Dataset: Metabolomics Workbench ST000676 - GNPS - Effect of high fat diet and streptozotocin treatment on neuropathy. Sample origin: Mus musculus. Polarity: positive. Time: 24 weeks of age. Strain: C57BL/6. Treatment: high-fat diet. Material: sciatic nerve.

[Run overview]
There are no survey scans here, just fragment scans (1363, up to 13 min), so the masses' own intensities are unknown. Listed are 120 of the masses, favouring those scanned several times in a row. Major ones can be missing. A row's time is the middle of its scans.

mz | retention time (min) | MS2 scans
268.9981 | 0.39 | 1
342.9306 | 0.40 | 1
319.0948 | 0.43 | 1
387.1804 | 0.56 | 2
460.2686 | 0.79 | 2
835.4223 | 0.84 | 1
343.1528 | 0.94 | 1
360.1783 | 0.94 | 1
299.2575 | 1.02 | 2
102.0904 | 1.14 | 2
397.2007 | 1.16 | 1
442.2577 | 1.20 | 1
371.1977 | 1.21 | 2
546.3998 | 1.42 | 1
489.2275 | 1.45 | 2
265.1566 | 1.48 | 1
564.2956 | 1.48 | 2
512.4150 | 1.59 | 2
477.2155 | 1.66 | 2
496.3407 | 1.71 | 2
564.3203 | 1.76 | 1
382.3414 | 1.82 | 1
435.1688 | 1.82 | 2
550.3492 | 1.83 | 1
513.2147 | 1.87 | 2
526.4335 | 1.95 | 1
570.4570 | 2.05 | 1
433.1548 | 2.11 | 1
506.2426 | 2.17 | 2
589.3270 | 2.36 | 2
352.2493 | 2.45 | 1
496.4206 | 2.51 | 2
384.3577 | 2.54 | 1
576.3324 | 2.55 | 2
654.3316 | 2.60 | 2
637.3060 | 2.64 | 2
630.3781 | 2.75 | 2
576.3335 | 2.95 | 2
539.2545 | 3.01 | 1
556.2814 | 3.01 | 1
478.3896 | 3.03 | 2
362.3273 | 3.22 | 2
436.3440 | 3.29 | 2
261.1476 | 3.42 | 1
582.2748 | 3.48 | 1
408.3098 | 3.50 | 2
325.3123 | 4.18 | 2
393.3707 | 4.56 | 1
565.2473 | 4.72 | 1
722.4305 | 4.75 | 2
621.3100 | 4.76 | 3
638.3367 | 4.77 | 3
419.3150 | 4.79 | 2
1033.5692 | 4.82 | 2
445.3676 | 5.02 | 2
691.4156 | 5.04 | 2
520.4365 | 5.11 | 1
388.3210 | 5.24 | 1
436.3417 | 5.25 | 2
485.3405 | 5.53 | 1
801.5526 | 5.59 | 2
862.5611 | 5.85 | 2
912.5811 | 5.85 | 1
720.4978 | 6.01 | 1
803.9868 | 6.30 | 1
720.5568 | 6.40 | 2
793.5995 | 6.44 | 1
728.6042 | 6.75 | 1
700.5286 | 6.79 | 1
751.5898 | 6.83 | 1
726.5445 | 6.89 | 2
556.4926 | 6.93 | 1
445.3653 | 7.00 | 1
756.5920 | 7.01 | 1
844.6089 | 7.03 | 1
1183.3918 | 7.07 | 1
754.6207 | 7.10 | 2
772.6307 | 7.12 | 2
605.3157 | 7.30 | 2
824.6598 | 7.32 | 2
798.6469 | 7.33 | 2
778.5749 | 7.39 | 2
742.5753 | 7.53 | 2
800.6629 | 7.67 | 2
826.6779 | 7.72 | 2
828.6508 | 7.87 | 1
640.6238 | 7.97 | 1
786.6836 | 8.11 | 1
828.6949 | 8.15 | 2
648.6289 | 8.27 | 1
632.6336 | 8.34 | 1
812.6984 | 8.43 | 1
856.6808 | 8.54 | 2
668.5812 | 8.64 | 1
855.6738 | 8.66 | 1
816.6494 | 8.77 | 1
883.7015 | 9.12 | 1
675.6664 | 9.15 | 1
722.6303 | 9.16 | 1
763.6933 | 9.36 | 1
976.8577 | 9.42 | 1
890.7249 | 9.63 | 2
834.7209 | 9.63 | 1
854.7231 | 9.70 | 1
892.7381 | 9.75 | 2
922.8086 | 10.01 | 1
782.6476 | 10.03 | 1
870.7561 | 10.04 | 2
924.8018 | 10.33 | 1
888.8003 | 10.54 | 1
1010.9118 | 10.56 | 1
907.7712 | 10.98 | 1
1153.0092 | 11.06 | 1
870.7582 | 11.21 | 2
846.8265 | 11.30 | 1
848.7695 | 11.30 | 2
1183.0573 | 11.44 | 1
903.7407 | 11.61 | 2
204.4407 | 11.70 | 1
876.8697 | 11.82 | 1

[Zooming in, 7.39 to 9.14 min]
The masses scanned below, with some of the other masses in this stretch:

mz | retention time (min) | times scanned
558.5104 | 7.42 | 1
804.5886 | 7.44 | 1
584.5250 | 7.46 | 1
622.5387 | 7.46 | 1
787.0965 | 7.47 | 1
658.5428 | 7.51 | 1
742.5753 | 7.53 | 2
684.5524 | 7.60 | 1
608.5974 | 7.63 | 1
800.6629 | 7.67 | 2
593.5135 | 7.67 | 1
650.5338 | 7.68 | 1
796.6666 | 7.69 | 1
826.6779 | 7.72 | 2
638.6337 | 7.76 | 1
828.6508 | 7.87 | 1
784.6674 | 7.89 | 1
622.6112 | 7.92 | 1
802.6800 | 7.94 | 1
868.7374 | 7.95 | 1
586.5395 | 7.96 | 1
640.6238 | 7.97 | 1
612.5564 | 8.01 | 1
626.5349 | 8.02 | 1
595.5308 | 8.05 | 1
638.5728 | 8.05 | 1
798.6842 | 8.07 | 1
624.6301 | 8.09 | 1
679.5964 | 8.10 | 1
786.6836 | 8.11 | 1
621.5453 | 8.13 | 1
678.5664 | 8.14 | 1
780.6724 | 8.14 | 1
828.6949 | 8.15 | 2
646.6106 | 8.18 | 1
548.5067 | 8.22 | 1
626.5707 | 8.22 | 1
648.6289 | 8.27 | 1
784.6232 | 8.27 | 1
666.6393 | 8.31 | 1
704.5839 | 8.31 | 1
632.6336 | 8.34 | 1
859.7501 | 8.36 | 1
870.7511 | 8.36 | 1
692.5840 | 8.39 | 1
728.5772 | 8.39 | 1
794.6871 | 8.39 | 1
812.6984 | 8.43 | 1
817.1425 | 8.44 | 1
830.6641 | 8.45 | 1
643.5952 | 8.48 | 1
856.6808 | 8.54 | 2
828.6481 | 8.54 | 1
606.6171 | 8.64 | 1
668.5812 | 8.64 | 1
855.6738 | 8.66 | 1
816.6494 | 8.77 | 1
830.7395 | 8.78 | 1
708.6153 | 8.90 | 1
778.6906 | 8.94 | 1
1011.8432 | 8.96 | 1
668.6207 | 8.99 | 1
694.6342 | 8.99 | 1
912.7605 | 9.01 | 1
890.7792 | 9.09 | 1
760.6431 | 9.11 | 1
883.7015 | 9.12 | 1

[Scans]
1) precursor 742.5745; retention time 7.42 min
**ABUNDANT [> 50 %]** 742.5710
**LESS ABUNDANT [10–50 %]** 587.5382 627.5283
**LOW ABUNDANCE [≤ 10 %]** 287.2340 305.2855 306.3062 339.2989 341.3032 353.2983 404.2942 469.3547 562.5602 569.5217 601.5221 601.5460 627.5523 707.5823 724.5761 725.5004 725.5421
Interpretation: Best ion formula, uncertain: C42H81NO7P+. Estimated probability 0.80. Class: Glycerophospholipids.
Peak assignments: 341.3032 = C21H41O3+; 404.2942 = C28H38NO+; 587.5382 = C39H71O3+; 742.5710 = precursor

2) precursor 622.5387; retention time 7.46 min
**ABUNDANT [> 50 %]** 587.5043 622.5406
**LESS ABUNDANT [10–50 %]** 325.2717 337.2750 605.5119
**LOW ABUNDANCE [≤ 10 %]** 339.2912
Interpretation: DG 17:1_18:2, C38H68O5, [M+NH4]+; diacylglycerol by its class-specific fragments.
Peak assignments: 325.2717 = C20H37O3+; 337.2750 = C21H37O3+; 587.5043 = C38H67O4+ loss of H2O + NH3; 605.5119 = C38H69O5+ loss of NH3; 622.5406 = precursor

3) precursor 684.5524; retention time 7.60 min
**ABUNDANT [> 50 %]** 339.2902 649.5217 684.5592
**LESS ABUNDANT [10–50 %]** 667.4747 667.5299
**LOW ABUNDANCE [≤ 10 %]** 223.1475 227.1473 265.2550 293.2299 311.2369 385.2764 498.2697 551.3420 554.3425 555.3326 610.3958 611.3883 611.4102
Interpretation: Likely formula C43H70O5 ([M+NH4]+, ion C43H74NO5+). Estimated probability 0.97. Class: Glycerolipids.
Peak assignments: 311.2369 = C22H31O+; 339.2902 = C21H39O3+; 649.5217 = C43H69O4+ loss of H2O + NH3; 667.5299 = C43H71O5+ loss of NH3; 684.5592 = precursor

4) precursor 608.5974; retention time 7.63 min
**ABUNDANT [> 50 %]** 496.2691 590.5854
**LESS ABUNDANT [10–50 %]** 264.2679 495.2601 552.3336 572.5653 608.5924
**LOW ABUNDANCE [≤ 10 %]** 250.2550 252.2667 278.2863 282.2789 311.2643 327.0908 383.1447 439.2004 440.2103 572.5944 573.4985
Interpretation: Fragments are those of a ceramide. Mass fits Cer 18:1;O2/21:0, C39H77NO3, as [M+H]+.
Peak assignments: 264.2679 = C18H34N+; 282.2789 = C18H36NO+; 590.5854 = C39H76NO2+ loss of H2O; 608.5924 = precursor

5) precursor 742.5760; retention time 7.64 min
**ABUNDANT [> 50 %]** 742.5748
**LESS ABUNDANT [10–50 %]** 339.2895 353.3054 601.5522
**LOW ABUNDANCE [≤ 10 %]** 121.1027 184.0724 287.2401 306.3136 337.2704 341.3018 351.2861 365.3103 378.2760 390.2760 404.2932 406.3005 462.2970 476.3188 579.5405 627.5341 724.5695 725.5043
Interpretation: Ion formula C42H81NO7P+; adduct and structure open. Estimated probability 0.98. Class: Glycerophospholipids.
Peak assignments: 184.0724 = C5H15NO4P+; 306.3136 = C21H40N+; 339.2895 = C21H39O3+; 353.3054 = C22H41O3+; 378.2760 = C19H41NO4P+; 390.2760 = C20H41NO4P+; 462.2970 = C23H45NO6P+; 601.5522 = C40H73O3+; 627.5341 = C41H71O4+; 742.5748 = precursor

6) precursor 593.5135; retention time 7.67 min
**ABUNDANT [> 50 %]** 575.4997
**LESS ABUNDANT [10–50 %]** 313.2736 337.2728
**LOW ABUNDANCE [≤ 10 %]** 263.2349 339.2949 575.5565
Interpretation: Likely formula C37H68O5 ([M+H]+, ion C37H69O5+). Estimated probability 1.00. Class: Glycerolipids.
Peak assignments: 313.2736 = C19H37O3+; 337.2728 = C21H37O3+; 575.4997 = C37H67O4+ loss of H2O

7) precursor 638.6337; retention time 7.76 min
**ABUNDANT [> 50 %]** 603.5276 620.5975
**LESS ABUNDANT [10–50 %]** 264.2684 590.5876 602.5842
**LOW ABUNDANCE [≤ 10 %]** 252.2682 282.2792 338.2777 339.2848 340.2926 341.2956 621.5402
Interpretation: Likely inorganic or metal-containing ion. Estimated probability 0.80.

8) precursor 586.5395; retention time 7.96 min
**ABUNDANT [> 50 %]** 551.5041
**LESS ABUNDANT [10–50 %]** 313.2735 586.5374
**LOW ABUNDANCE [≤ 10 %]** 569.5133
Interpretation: Likely formula C35H68O5 ([M+NH4]+, ion C35H72NO5+). Estimated probability 0.99. Class: Glycerolipids.
Peak assignments: 313.2735 = C19H37O3+; 551.5041 = C35H67O4+ loss of H2O + NH3; 586.5374 = precursor

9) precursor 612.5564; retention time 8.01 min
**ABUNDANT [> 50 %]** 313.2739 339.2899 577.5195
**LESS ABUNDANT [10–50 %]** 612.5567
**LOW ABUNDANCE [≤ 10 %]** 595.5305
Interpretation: Fragments are those of a diacylglycerol. Mass fits DG 16:0_18:1, C37H70O5, as [M+NH4]+. Chain lengths come from the fragments; sn-positions and double-bond positions are open.
Peak assignments: 313.2739 = C19H37O3+; 339.2899 = C21H39O3+; 577.5195 = C37H69O4+ loss of H2O + NH3; 595.5305 = C37H71O5+ loss of NH3; 612.5567 = precursor

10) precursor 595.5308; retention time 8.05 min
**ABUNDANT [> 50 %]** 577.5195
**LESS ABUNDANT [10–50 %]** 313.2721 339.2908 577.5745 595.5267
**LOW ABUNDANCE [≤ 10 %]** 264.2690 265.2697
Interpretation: Comes out with scan 9, and the two masses fit one molecule, C37H70O5, as [M+NH4]+ there and [M+H]+ here. That would make the ion C37H71O5+.
Peak assignments: 313.2721 = C19H37O3+; 339.2908 = C21H39O3+; 577.5195 = C37H69O4+ loss of H2O; 595.5267 = precursor

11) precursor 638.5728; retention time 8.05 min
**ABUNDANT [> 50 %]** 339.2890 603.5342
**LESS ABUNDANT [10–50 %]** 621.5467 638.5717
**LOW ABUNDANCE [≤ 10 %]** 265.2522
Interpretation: DG 18:1_18:1, C39H72O5, [M+NH4]+; diacylglycerol by its class-specific fragments.
Peak assignments: 339.2890 = C21H39O3+; 603.5342 = C39H71O4+ loss of H2O + NH3; 621.5467 = C39H73O5+ loss of NH3; 638.5717 = precursor

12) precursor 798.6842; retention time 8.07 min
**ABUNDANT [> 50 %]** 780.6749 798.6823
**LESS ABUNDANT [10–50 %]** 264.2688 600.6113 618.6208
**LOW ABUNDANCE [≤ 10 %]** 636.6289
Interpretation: HexCer 18:1;O2/23:0, C47H91NO8, [M+H]+ (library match). Belongs to hexosylceramide.
Peak assignments: 264.2688 = C18H34N+; 618.6208 = C41H80NO2+; 798.6823 = precursor

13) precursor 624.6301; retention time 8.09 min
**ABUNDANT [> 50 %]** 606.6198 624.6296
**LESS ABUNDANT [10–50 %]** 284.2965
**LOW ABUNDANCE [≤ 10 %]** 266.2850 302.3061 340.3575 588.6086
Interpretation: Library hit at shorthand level: Cer 40:0;O2 | C40H81NO3 | [M+H]+. Class: ceramide.
Peak assignments: 266.2850 = C18H36N+; 302.3061 = C18H40NO2+; 340.3575 = C22H46NO+; 588.6086 = C40H78NO+ loss of 2 H2O; 606.6198 = C40H80NO2+ loss of H2O; 624.6296 = precursor

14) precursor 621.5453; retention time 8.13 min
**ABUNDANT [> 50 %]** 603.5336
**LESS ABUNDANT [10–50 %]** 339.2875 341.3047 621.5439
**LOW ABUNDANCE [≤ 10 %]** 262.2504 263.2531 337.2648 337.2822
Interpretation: Comes out with scan 11, and the two masses fit one molecule, C39H72O5, as [M+NH4]+ there and [M+H]+ here. So this ion is probably C39H73O5+.
Peak assignments: 339.2875 = C21H39O3+; 341.3047 = C21H41O3+; 603.5336 = C39H71O4+ loss of H2O; 621.5439 = precursor

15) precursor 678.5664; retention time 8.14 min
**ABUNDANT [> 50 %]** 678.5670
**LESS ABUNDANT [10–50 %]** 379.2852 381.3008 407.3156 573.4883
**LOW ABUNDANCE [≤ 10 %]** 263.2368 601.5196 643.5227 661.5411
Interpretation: Best ion formula, uncertain: C41H76NO6+.
Peak assignments: 263.2368 = C18H31O+; 379.2852 = C23H39O4+; 381.3008 = C23H41O4+; 407.3156 = C25H43O4+; 573.4883 = C37H65O4+; 601.5196 = C39H69O4+ loss of C2H7NO2; 661.5411 = C41H73O6+ loss of NH3; 678.5670 = precursor

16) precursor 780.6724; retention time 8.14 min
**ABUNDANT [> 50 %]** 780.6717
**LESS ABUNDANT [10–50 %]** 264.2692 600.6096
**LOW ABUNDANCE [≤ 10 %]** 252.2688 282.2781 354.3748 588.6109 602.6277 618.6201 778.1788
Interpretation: Comes out with scan 12, and together they fit one molecule, C47H91NO8, as [M+H]+ there and [M+H-H2O]+ here. The ion is then C47H90NO7+.
Peak assignments: 252.2688 = C17H34N+; 264.2692 = C18H34N+; 282.2781 = C18H36NO+; 600.6096 = C41H78NO+; 618.6201 = C41H80NO2+; 780.6717 = precursor

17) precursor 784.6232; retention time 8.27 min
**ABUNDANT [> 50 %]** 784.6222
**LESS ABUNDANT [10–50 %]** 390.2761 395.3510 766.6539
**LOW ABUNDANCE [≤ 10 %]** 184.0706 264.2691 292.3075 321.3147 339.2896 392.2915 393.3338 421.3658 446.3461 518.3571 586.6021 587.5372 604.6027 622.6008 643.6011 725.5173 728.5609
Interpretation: Ion formula C45H87NO7P+; adduct and structure open. Estimated probability 0.99. Class: Glycerophospholipids.
Peak assignments: 264.2691 = C18H34N+; 339.2896 = C21H39O3+; 390.2761 = C20H41NO4P+; 392.2915 = C20H43NO4P+; 393.3338 = C25H45O3+; 395.3510 = C25H47O3+; 421.3658 = C27H49O3+; 518.3571 = C27H53NO6P+; 587.5372 = C39H71O3+; 604.6027 = C40H78NO2+; 643.6011 = C43H79O3+; 728.5609 = C41H79NO7P+ loss of C4H8; 784.6222 = precursor

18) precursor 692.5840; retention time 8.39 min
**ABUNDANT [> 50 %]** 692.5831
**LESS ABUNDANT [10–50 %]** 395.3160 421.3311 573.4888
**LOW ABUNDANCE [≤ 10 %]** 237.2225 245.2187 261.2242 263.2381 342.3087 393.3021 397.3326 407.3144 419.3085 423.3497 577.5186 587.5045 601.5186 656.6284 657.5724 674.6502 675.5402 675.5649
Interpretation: Best ion formula, uncertain: C42H78NO6+.
Peak assignments: 263.2381 = C18H31O+; 395.3160 = C24H43O4+; 397.3326 = C24H45O4+; 407.3144 = C25H43O4+; 421.3311 = C26H45O4+; 573.4888 = C37H65O4+; 577.5186 = C37H69O4+; 587.5045 = C38H67O4+; 601.5186 = C39H69O4+ loss of C3H9NO2; 692.5831 = precursor

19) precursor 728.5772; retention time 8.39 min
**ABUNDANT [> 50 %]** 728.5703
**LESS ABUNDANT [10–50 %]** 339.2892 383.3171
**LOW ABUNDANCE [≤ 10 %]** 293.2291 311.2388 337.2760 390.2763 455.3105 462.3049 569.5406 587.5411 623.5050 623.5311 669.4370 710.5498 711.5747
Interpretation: Candidate ion formulas, none certain: C40H78N3O8+, score 0.08. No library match.

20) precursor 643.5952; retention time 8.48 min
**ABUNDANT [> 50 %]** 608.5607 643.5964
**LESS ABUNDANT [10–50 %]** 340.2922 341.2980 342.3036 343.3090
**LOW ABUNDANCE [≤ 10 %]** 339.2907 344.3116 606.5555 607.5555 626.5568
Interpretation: Best ion formula, uncertain: C38H79N2O5+. Estimated probability 0.69.
Peak assignments: 339.2907 = C21H39O3+; 342.3036 = C23H38N2+•; 343.3090 = C23H39N2+; 608.5607 = C38H74NO4+ loss of H2O + NH3; 643.5964 = precursor

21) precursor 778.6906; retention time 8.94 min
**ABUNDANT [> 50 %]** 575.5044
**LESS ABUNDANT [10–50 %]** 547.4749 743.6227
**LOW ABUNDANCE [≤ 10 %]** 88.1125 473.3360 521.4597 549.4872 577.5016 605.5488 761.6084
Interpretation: Likely formula C48H88O6 ([M+NH4]+, ion C48H92NO6+). Estimated probability 0.94. Class: Glycerolipids.
Peak assignments: 549.4872 = C35H65O4+; 575.5044 = C37H67O4+; 605.5488 = C39H73O4+

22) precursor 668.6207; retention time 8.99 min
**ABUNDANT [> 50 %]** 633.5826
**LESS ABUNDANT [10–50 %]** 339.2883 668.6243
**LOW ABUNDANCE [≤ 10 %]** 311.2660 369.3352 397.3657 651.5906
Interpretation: Likely formula C41H78O5 ([M+NH4]+, ion C41H82NO5+). Estimated probability 0.99. Class: Glycerolipids.
Peak assignments: 339.2883 = C21H39O3+; 369.3352 = C23H45O3+; 397.3657 = C25H49O3+; 633.5826 = C41H77O4+ loss of H2O + NH3; 651.5906 = C41H79O5+ loss of NH3; 668.6243 = precursor

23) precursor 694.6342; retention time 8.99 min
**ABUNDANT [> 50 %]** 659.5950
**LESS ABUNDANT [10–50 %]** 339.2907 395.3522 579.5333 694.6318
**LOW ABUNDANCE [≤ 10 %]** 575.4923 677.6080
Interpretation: Likely formula C43H80O5 ([M+NH4]+, ion C43H84NO5+). Estimated probability 0.97. Class: Glycerolipids.
Peak assignments: 339.2907 = C21H39O3+; 395.3522 = C25H47O3+; 579.5333 = C37H71O4+; 659.5950 = C43H79O4+ loss of H2O + NH3; 694.6318 = precursor

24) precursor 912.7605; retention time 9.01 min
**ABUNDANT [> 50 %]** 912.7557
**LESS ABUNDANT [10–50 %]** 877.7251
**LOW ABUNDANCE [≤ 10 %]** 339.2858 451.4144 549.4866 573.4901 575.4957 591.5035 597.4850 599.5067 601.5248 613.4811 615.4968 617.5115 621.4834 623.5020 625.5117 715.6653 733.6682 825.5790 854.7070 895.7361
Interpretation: Best ion formula, uncertain: C57H100NO7+. What was isolated is the M+2 isotope of that ion. Estimated probability 0.74.

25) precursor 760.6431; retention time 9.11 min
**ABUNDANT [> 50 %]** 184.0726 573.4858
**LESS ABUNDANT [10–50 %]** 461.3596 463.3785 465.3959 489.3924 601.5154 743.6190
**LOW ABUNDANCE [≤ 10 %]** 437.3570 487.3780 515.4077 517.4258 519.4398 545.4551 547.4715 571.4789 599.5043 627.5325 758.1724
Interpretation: [M+NH4]+ of TG 44:4, C47H82O6 (rule-based lipid annotation). Sum composition; the individual chains are not resolved.
Peak assignments: 461.3596 = C29H49O4+; 463.3785 = C29H51O4+; 487.3780 = C31H51O4+; 489.3924 = C31H53O4+; 515.4077 = C33H55O4+; 517.4258 = C33H57O4+; 519.4398 = C33H59O4+; 545.4551 = C35H61O4+; 547.4715 = C35H63O4+; 573.4858 = C37H65O4+; 599.5043 = C39H67O4+; 601.5154 = C39H69O4+; 627.5325 = C41H71O4+; 743.6190 = C47H83O6+ loss of NH3

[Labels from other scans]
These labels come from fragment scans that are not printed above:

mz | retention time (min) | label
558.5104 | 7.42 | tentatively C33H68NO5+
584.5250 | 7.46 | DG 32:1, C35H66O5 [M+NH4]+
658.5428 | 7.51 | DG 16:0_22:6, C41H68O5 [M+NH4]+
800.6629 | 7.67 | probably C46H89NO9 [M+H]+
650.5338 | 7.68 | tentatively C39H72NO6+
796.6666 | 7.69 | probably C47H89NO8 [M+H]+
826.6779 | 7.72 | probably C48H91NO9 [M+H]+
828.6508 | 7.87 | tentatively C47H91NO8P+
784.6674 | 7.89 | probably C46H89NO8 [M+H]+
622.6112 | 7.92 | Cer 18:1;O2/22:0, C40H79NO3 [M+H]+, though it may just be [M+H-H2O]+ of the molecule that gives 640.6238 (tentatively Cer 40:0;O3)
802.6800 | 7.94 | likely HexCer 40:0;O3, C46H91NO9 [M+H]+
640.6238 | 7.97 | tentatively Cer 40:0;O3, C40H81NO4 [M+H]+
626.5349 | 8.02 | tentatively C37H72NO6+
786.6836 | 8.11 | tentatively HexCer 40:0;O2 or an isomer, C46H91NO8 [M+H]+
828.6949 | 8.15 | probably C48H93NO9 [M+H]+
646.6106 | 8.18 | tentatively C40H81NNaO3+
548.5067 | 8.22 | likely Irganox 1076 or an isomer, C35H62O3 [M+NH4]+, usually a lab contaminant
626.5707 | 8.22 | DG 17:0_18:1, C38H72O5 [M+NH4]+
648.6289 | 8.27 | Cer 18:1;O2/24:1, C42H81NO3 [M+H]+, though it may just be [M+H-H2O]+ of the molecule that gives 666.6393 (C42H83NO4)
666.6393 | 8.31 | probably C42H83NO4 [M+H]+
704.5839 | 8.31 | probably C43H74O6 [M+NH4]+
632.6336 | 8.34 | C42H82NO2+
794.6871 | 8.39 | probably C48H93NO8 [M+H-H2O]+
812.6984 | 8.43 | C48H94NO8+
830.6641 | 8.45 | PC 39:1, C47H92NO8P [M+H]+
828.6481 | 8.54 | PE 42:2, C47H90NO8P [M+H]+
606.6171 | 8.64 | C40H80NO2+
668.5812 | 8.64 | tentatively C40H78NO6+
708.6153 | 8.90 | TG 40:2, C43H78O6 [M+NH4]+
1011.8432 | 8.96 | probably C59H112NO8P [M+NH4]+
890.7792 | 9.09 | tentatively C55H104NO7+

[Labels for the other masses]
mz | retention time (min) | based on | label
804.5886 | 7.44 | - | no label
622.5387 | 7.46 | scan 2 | DG 17:1_18:2, C38H68O5 [M+NH4]+
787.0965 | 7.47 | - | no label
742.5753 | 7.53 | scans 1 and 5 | tentatively C42H81NO7P+
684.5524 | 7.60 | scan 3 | probably C43H70O5 [M+NH4]+
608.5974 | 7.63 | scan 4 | Cer 18:1;O2/21:0, C39H77NO3 [M+H]+
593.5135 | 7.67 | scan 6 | probably C37H68O5 [M+H]+
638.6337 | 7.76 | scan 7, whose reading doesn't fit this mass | no label
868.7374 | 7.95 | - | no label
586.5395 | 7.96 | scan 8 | probably C35H68O5 [M+NH4]+
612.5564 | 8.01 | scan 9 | DG 16:0_18:1, C37H70O5 [M+NH4]+
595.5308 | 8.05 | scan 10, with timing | probably [M+H]+ of the molecule that gives 612.5564 (DG 16:0_18:1)
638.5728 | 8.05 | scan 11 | DG 18:1_18:1, C39H72O5 [M+NH4]+
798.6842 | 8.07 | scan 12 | putatively HexCer 18:1;O2/23:0, C47H91NO8 [M+H]+
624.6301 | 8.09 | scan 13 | putatively Cer 40:0;O2, C40H81NO3 [M+H]+
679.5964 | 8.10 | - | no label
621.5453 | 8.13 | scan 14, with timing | probably [M+H]+ of the molecule that gives 638.5728 (DG 18:1_18:1)
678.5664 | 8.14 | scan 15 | tentatively C41H76NO6+
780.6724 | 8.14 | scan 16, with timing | probably [M+H-H2O]+ of the molecule that gives 798.6842 (putatively HexCer 18:1;O2/23:0)
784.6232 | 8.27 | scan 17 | C45H87NO7P+
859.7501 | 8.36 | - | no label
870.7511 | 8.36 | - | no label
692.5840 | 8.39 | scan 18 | tentatively C42H78NO6+
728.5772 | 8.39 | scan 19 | no label
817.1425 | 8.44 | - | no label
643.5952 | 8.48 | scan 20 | tentatively C38H79N2O5+
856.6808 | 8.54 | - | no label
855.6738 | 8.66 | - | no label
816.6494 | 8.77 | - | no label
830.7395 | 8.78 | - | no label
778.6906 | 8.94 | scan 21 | probably C48H88O6 [M+NH4]+
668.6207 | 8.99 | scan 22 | probably C41H78O5 [M+NH4]+
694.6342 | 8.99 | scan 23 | probably C43H80O5 [M+NH4]+
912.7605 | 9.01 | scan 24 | perhaps an isotope peak of C57H100NO7+
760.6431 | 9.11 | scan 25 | TG 44:4, C47H82O6 [M+NH4]+
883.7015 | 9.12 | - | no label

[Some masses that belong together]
- At 8.01 min, 2 masses probably come from one molecule, DG 16:0_18:1 (C37H70O5): 612.5564 [M+NH4]+ and 595.5308 [M+H]+.
- At 8.05 min, 2 masses probably come from one molecule, DG 18:1_18:1 (C39H72O5): 638.5728 [M+NH4]+ and 621.5453 [M+H]+.
- At 8.07 min, 2 masses probably come from one molecule, putatively HexCer 18:1;O2/23:0 (C47H91NO8): 798.6842 [M+H]+ and 780.6724 [M+H-H2O]+.